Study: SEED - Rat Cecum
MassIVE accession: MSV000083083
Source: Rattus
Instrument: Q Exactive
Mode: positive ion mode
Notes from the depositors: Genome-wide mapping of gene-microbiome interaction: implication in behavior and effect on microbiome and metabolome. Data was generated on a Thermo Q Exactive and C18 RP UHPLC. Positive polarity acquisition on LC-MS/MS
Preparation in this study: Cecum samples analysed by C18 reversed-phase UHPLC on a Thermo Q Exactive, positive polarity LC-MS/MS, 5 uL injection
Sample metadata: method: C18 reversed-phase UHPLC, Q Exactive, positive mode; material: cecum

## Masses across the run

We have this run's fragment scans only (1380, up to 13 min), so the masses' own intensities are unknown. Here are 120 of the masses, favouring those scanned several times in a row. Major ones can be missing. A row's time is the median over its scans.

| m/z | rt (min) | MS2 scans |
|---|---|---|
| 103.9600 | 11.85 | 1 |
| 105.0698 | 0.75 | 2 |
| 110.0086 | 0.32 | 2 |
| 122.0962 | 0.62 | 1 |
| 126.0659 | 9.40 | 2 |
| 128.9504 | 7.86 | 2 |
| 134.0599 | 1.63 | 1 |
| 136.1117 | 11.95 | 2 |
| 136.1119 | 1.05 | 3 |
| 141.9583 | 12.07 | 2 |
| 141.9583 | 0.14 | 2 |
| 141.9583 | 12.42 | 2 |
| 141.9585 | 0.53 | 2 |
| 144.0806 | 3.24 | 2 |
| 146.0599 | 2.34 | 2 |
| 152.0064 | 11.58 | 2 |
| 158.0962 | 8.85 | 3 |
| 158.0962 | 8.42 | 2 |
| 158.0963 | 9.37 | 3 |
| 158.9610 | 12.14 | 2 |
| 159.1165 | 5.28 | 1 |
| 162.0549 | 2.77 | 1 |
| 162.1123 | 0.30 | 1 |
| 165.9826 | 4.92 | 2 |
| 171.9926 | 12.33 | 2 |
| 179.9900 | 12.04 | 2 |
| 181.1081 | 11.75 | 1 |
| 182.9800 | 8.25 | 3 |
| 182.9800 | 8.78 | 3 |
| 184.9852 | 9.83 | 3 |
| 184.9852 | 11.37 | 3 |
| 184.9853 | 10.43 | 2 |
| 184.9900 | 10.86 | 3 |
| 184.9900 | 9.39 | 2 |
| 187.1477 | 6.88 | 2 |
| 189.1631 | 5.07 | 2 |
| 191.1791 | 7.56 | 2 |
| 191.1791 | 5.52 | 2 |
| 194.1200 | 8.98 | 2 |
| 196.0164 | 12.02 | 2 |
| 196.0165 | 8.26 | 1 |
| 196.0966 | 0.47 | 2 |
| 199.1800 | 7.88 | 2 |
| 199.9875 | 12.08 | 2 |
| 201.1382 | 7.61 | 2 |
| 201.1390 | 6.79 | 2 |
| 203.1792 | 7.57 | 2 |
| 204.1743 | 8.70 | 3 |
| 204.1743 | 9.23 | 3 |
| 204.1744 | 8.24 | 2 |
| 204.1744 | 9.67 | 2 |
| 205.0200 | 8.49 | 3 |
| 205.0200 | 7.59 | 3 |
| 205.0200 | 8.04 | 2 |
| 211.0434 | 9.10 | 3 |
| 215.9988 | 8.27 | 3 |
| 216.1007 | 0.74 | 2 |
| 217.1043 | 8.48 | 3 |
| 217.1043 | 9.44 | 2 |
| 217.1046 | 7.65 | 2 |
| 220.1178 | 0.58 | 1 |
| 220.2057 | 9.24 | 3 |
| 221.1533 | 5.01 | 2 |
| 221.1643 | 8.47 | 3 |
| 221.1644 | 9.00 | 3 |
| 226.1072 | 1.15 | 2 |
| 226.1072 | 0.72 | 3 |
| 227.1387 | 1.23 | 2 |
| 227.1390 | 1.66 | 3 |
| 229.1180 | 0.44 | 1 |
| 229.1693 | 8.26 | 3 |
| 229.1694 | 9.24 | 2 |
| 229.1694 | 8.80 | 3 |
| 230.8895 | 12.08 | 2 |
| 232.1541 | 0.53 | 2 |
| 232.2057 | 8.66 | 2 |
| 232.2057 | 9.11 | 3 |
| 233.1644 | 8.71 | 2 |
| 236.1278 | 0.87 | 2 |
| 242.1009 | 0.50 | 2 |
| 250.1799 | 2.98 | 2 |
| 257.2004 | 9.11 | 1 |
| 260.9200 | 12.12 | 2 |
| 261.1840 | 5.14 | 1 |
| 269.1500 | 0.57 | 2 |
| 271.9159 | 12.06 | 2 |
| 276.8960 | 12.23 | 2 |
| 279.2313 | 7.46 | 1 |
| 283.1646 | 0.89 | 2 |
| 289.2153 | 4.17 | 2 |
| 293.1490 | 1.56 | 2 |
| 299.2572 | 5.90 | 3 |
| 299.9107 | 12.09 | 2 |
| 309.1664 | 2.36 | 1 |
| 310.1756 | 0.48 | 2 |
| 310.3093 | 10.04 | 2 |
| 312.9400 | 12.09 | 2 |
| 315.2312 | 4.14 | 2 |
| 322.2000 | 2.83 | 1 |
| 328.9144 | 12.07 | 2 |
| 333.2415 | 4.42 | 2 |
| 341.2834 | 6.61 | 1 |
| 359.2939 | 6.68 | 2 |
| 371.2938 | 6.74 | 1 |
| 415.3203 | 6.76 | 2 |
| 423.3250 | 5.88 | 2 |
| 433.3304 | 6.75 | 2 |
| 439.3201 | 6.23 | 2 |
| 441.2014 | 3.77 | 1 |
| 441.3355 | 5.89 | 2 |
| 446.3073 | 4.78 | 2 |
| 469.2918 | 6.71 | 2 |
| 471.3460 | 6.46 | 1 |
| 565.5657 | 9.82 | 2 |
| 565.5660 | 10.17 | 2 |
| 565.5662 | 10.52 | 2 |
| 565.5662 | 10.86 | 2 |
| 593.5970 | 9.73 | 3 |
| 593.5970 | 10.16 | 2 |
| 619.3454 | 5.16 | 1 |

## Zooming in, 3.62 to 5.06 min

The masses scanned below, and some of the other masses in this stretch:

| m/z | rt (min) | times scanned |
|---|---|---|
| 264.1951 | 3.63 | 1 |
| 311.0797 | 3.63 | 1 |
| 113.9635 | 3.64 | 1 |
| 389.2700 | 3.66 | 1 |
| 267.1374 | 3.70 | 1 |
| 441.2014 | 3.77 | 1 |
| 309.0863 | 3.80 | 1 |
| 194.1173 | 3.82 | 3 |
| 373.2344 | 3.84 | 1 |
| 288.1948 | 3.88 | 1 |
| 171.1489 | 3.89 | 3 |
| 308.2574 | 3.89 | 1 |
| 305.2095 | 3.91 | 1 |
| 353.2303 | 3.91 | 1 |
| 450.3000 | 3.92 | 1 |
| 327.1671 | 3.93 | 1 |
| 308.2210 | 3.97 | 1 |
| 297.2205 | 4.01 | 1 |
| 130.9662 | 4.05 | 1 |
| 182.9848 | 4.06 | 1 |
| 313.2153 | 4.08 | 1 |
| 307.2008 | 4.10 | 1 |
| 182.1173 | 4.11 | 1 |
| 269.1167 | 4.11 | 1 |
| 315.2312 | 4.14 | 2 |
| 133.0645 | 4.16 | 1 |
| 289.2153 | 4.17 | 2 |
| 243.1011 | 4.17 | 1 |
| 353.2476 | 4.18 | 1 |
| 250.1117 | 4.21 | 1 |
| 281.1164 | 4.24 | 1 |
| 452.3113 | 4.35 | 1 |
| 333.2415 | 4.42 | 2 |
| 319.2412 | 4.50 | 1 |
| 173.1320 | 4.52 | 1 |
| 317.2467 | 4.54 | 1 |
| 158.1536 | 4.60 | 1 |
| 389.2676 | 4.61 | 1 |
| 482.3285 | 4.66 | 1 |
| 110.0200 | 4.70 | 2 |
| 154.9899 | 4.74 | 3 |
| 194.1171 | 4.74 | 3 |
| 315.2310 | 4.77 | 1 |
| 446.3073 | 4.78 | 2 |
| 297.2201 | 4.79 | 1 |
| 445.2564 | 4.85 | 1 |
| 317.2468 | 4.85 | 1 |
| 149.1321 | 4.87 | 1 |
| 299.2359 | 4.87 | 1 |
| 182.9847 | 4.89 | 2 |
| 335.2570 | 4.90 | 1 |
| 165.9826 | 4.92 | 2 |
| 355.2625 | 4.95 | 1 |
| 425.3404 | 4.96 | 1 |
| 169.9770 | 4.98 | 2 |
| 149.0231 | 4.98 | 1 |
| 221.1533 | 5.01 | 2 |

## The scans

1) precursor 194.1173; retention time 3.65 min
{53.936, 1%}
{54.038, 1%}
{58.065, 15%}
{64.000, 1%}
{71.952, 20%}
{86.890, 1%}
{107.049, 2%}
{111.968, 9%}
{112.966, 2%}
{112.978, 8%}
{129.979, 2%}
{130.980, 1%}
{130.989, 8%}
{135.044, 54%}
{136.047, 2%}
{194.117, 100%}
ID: C11H16NO2+; most likely C11H16NO2 as [M]+. No structure assigned.
Peak formulas, by exact mass:
- 58.065: C3H8N+
- 135.044: C8H7O2+
- 194.117: precursor
Ranked candidates for C11H16NO2 [M]+:
- (4-carboxyphenyl)methyl-trimethylazanium, C[N+](C)(C)Cc1ccc(C(=O)O)cc1 0.48
- (3-carboxyphenyl)methyl-trimethylazanium, C[N+](C)(C)Cc1cccc(C(=O)O)c1 0.03
- none of these 0.49

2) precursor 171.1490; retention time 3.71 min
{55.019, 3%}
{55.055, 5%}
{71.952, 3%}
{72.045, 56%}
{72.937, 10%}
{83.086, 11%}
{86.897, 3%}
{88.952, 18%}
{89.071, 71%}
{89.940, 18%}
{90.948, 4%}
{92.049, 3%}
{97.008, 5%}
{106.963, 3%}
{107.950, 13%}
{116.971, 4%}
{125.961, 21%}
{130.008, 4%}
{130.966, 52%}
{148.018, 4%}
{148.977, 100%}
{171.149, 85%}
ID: Best ion formula, uncertain: C9H19N2O+.

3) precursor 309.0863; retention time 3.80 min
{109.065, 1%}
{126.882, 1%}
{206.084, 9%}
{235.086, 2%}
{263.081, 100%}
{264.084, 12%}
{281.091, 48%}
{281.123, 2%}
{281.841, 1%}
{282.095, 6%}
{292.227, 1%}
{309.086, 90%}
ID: [M+H]+ of C17H12N2O4, probably Flazin, O=C(O)c1cc2c([nH]c3ccccc32)c(-c2ccc(CO)o2)n1.
Peak formulas, by exact mass:
- 263.081: C16H11N2O2+
- 281.091: C16H13N2O3+
- 309.086: precursor
Ranked candidates for C17H12N2O4 [M+H]+:
- Flazin, O=C(O)c1cc2c([nH]c3ccccc32)c(-c2ccc(CO)o2)n1 0.75
- none of these 0.25

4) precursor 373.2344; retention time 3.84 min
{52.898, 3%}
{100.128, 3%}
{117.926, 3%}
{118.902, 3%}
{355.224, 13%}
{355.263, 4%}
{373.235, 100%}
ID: Best ion formula, uncertain: C21H34NaO4+.

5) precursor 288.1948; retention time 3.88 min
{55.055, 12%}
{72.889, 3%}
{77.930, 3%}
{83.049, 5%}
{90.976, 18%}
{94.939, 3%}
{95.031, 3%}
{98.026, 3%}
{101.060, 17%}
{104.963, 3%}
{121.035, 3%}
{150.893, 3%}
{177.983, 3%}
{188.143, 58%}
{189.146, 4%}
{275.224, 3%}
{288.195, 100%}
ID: Best ion formula, uncertain: C18H26NO2+. A better scan would help confirm this.
Peak formulas, by exact mass:
- 55.055: C4H7+
- 83.049: C5H7O+
- 101.060: C5H9O2+
- 188.143: C13H18N+
- 288.195: precursor

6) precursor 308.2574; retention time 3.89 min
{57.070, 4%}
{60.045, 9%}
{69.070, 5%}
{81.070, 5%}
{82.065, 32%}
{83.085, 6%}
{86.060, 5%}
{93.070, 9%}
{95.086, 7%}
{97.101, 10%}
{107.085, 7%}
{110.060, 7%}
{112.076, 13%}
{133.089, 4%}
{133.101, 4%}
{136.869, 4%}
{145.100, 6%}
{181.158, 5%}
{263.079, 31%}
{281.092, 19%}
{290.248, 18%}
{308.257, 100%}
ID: Mass differences fit H2O to 290.248. By mass alone: 133.101 C10H13+, 112.076 C6H10NO+, 110.060 C6H8NO+, 107.085 C8H11+, 97.101 C7H13+, 95.086 C7H11+, 93.070 C7H9+, 86.060 C4H8NO+, 83.085 C6H11+, 82.065 C5H8N+, 81.070 C6H9+, 69.070 C5H9+, 60.045 C2H6NO+, 57.070 C4H9+.

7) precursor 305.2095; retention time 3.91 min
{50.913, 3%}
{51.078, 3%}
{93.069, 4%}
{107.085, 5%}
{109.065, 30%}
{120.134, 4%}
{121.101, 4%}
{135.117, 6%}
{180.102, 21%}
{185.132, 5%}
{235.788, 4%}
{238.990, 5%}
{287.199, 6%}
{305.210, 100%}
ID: C19H29O3+; most likely C19H28O3 as [M+H]+. No structure assigned.
Peak formulas, by exact mass:
- 93.069: C7H9+
- 107.085: C8H11+
- 109.065: C7H9O+
- 121.101: C9H13+
- 135.117: C10H15+
- 185.132: C14H17+
- 287.199: C19H27O2+
- 305.210: precursor
Ranked candidates for C19H28O3 [M+H]+:
- CC12CCC(=O)C=C1CCC1C2CCC2(C)C1CCC2(O)O 0.07
- CC1=CC(=O)CC2C1(C)CCC1CC(CC(=O)O)CCC12C 0.05
- CC12CCC3C(CCC4=CC(=O)CCC43C)C1C(O)(O)CC2 0.03
- none of these 0.85

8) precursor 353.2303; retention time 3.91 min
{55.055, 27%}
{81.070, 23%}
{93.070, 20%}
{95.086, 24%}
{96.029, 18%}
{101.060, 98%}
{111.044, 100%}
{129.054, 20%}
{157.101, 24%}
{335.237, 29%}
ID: Best ion formula, uncertain: C20H33O5+. A better scan would help confirm this.
Peak formulas, by exact mass:
- 55.055: C4H7+
- 81.070: C6H9+
- 93.070: C7H9+
- 95.086: C7H11+
- 101.060: C5H9O2+
- 111.044: C6H7O2+
- 129.054: C6H9O3+
- 157.101: C12H13+

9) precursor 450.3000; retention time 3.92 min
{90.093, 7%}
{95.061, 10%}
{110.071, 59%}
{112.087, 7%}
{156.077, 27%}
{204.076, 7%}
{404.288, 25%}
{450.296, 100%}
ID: By mass alone: 156.077 C6H10N3O2+, 112.087 C5H10N3+, 110.071 C5H8N3+, 95.061 C5H7N2+.

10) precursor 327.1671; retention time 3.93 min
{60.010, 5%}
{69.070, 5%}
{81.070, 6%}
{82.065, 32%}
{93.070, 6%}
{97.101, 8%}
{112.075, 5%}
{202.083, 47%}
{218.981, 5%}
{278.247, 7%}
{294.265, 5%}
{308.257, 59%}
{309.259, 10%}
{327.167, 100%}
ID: C17H24N2NaO3+; most likely C17H24N2O3 as [M+Na]+. No structure assigned. A better scan would help confirm this.
Peak formulas, by exact mass:
- 69.070: C5H9+
- 81.070: C6H9+
- 82.065: C5H8N+
- 93.070: C7H9+
- 97.101: C7H13+
- 112.075: C6H10NO+
- 202.083: C10H13NNaO2+
- 327.167: precursor

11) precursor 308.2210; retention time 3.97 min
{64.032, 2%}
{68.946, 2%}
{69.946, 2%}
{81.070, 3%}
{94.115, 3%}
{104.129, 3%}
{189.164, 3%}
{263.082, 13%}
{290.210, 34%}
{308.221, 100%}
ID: Best ion formula, uncertain: C18H30NO3+.
Peak formulas, by exact mass:
- 81.070: C6H9+
- 189.164: C14H21+
- 290.210: C18H28NO2+
- 308.221: precursor
Ranked candidates for C18H29NO3 [M+H]+:
- O=C(O)CC1(CN2CC3(CCCCC3)CC2=O)CCCCC1 0.16
- none of these 0.84

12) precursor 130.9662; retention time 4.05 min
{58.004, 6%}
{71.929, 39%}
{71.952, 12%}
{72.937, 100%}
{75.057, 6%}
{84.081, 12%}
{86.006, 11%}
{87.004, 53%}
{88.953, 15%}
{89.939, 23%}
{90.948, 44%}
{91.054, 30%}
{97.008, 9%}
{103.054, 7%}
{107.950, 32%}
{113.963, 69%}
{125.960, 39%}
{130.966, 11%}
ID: Reads as inorganic or metal-containing ion.

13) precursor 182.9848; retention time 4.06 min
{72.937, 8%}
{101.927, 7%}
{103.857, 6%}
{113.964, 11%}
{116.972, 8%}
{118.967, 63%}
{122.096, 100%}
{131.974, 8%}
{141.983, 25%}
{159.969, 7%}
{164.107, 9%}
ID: Reads as inorganic or metal-containing ion. A better scan would help confirm this.

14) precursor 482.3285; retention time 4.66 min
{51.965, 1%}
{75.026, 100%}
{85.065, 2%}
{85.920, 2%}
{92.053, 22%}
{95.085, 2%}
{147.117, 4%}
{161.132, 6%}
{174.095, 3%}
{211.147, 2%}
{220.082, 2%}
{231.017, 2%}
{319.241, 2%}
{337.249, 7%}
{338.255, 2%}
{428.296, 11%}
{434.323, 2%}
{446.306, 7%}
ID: Tentatively CSCCNC(=O)CCC(C)C1CCC2C3C(O)C(O)C4CC(O)CCC4(C)C3CCC12C (C27H47NO4S, [M+H]+). Likely class: Steroids and steroid derivatives.
Peak formulas, by exact mass:
- 75.026: C3H7S+
- 92.053: C3H10NS+
- 147.117: C11H15+
- 161.132: C12H17+
- 428.296: C27H42NOS+
Ranked candidates for C27H47NO4S [M+H]+:
- CSCCNC(=O)CCC(C)C1CCC2C3C(O)C(O)C4CC(O)CCC4(C)C3CCC12C 0.56
- CSCCNC(=O)CCC(C)C1CCC2C3C(O)CC4CC(O)CCC4(C)C3CC(O)C12C 0.17
- none of these 0.27

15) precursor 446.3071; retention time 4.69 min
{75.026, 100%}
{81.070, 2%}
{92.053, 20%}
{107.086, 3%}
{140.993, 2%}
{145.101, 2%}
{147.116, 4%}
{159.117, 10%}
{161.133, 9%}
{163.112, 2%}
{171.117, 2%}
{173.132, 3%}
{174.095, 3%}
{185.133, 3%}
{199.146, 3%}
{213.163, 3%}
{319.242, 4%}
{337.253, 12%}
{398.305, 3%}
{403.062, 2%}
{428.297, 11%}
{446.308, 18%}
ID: Best ion formula, uncertain: C27H44NO2S+.
Peak formulas, by exact mass:
- 75.026: C3H7S+
- 92.053: C3H10NS+
- 159.117: C12H15+
- 161.133: C12H17+
- 337.253: C24H33O+
- 428.297: C27H42NOS+
- 446.308: precursor
Ranked candidates for C27H45NO3S [M+H-H2O]+:
- CSCCNC(=O)CCC(C)C1CCC2C3C(=O)CC4CC(O)CCC4(C)C3CCC12C (in silico) 0.14
- none of these 0.86

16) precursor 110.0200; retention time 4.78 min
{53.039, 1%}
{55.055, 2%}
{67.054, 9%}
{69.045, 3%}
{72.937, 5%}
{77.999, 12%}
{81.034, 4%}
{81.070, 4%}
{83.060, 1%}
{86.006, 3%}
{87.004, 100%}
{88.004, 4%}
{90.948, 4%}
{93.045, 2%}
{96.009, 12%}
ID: Reads as inorganic or metal-containing ion. A better scan would help confirm this.

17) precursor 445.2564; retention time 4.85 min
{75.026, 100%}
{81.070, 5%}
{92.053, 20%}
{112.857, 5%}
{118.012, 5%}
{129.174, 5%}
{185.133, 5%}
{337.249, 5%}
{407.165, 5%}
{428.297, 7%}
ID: Best ion formula, uncertain: C24H38NaO6+. A better scan would help confirm this. Some main peaks are unassigned, so the spectrum may be mixed.

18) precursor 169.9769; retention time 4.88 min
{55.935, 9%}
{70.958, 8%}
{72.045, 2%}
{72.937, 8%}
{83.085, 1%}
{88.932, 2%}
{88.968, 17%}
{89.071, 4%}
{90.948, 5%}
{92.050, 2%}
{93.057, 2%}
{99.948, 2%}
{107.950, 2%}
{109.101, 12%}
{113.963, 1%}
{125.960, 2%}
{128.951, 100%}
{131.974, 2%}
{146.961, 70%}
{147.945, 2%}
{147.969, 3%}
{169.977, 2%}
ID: Reads as inorganic or metal-containing ion.

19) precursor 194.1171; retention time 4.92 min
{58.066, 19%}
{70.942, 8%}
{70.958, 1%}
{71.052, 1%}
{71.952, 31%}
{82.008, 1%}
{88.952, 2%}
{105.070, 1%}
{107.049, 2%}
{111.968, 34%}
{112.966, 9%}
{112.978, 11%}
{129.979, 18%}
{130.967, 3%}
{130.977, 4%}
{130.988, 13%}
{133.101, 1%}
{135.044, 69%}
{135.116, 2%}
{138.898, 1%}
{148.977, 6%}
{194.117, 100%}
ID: C11H16NO2+; most likely C11H16NO2 as [M]+. No structure assigned.

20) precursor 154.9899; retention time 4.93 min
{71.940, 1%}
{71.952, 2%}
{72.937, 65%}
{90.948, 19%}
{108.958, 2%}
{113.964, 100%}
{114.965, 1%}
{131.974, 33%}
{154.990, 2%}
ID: Reads as inorganic or metal-containing ion.

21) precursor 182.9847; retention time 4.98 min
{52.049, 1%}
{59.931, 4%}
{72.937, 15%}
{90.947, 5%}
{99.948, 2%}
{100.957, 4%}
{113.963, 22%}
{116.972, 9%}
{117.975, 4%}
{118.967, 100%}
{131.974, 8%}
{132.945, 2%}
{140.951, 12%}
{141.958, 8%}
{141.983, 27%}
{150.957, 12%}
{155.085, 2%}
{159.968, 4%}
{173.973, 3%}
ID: Reads as inorganic or metal-containing ion.

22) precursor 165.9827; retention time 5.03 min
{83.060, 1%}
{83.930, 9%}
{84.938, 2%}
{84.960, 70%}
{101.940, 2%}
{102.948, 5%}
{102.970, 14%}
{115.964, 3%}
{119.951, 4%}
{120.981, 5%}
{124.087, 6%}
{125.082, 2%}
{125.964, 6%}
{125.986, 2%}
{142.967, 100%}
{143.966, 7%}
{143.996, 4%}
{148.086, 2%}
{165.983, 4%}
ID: Reads as inorganic or metal-containing ion.

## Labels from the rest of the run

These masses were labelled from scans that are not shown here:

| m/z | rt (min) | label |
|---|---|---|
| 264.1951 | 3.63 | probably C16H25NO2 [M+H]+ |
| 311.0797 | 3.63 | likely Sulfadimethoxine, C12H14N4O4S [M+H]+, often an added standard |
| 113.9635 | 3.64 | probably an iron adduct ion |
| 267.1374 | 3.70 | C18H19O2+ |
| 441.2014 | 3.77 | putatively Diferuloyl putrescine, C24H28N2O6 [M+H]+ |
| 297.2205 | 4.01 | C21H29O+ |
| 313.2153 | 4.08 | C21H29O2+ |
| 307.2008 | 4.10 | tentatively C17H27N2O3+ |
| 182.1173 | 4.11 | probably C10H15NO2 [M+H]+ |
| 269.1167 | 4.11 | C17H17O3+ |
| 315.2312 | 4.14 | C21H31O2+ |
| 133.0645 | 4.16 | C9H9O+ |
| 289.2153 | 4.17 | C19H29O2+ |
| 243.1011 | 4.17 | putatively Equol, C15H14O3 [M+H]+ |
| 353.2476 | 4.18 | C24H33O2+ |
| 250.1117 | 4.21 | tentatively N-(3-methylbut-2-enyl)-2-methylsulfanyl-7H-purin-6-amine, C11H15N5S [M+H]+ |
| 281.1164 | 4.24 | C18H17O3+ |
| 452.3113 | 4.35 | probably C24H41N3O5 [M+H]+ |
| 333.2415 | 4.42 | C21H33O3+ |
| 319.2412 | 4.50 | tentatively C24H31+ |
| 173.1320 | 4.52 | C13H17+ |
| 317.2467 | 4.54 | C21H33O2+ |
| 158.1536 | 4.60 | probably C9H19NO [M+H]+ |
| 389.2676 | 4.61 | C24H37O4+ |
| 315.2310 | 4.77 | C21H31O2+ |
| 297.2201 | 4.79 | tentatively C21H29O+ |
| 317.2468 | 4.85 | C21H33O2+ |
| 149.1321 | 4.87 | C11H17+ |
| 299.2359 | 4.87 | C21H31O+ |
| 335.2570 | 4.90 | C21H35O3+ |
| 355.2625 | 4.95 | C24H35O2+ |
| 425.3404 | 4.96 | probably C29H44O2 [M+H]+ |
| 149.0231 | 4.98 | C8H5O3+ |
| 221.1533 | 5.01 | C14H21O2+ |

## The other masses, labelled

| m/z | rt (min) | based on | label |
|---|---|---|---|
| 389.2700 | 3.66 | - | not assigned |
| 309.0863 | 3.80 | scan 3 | likely Flazin, C17H12N2O4 [M+H]+ |
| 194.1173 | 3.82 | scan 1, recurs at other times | probably C11H16NO2 [M]+ (perhaps background, or a peak's tail) |
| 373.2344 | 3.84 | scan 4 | tentatively C21H34NaO4+ |
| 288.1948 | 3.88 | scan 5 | tentatively C18H26NO2+ |
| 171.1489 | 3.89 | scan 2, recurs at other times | tentatively C9H19N2O+ (perhaps background, or a peak's tail) |
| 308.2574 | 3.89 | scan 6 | not assigned |
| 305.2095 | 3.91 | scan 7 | probably C19H28O3 [M+H]+ |
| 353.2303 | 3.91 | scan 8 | tentatively C20H33O5+ |
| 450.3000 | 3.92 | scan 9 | not assigned |
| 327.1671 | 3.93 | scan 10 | probably C17H24N2O3 [M+Na]+ |
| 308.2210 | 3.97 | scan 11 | tentatively C18H30NO3+ |
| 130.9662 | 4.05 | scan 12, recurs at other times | probably an inorganic or metal-containing ion (perhaps background, or a peak's tail) |
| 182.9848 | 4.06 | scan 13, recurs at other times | probably an inorganic or metal-containing ion (perhaps background, or a peak's tail) |
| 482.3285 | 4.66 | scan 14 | tentatively CSCCNC(=O)CCC(C)C1CCC2C3C(O)C(O)C4CC(O)CCC4(C)C3CCC12C, C27H47NO4S [M+H]+ |
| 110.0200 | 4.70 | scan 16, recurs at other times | probably an inorganic or metal-containing ion (perhaps background, or a peak's tail) |
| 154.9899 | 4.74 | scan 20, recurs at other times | probably an inorganic or metal-containing ion (perhaps background, or a peak's tail) |
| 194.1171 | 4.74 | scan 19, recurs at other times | probably C11H16NO2 [M]+ (perhaps background, or a peak's tail) |
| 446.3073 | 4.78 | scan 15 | tentatively C27H44NO2S+ |
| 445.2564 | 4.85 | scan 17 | tentatively C24H38NaO6+ (the spectrum may be mixed) |
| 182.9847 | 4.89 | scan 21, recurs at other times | probably an inorganic or metal-containing ion (perhaps background, or a peak's tail) |
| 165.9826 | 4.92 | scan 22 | probably an inorganic or metal-containing ion |
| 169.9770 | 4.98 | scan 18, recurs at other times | probably an inorganic or metal-containing ion (perhaps background, or a peak's tail) |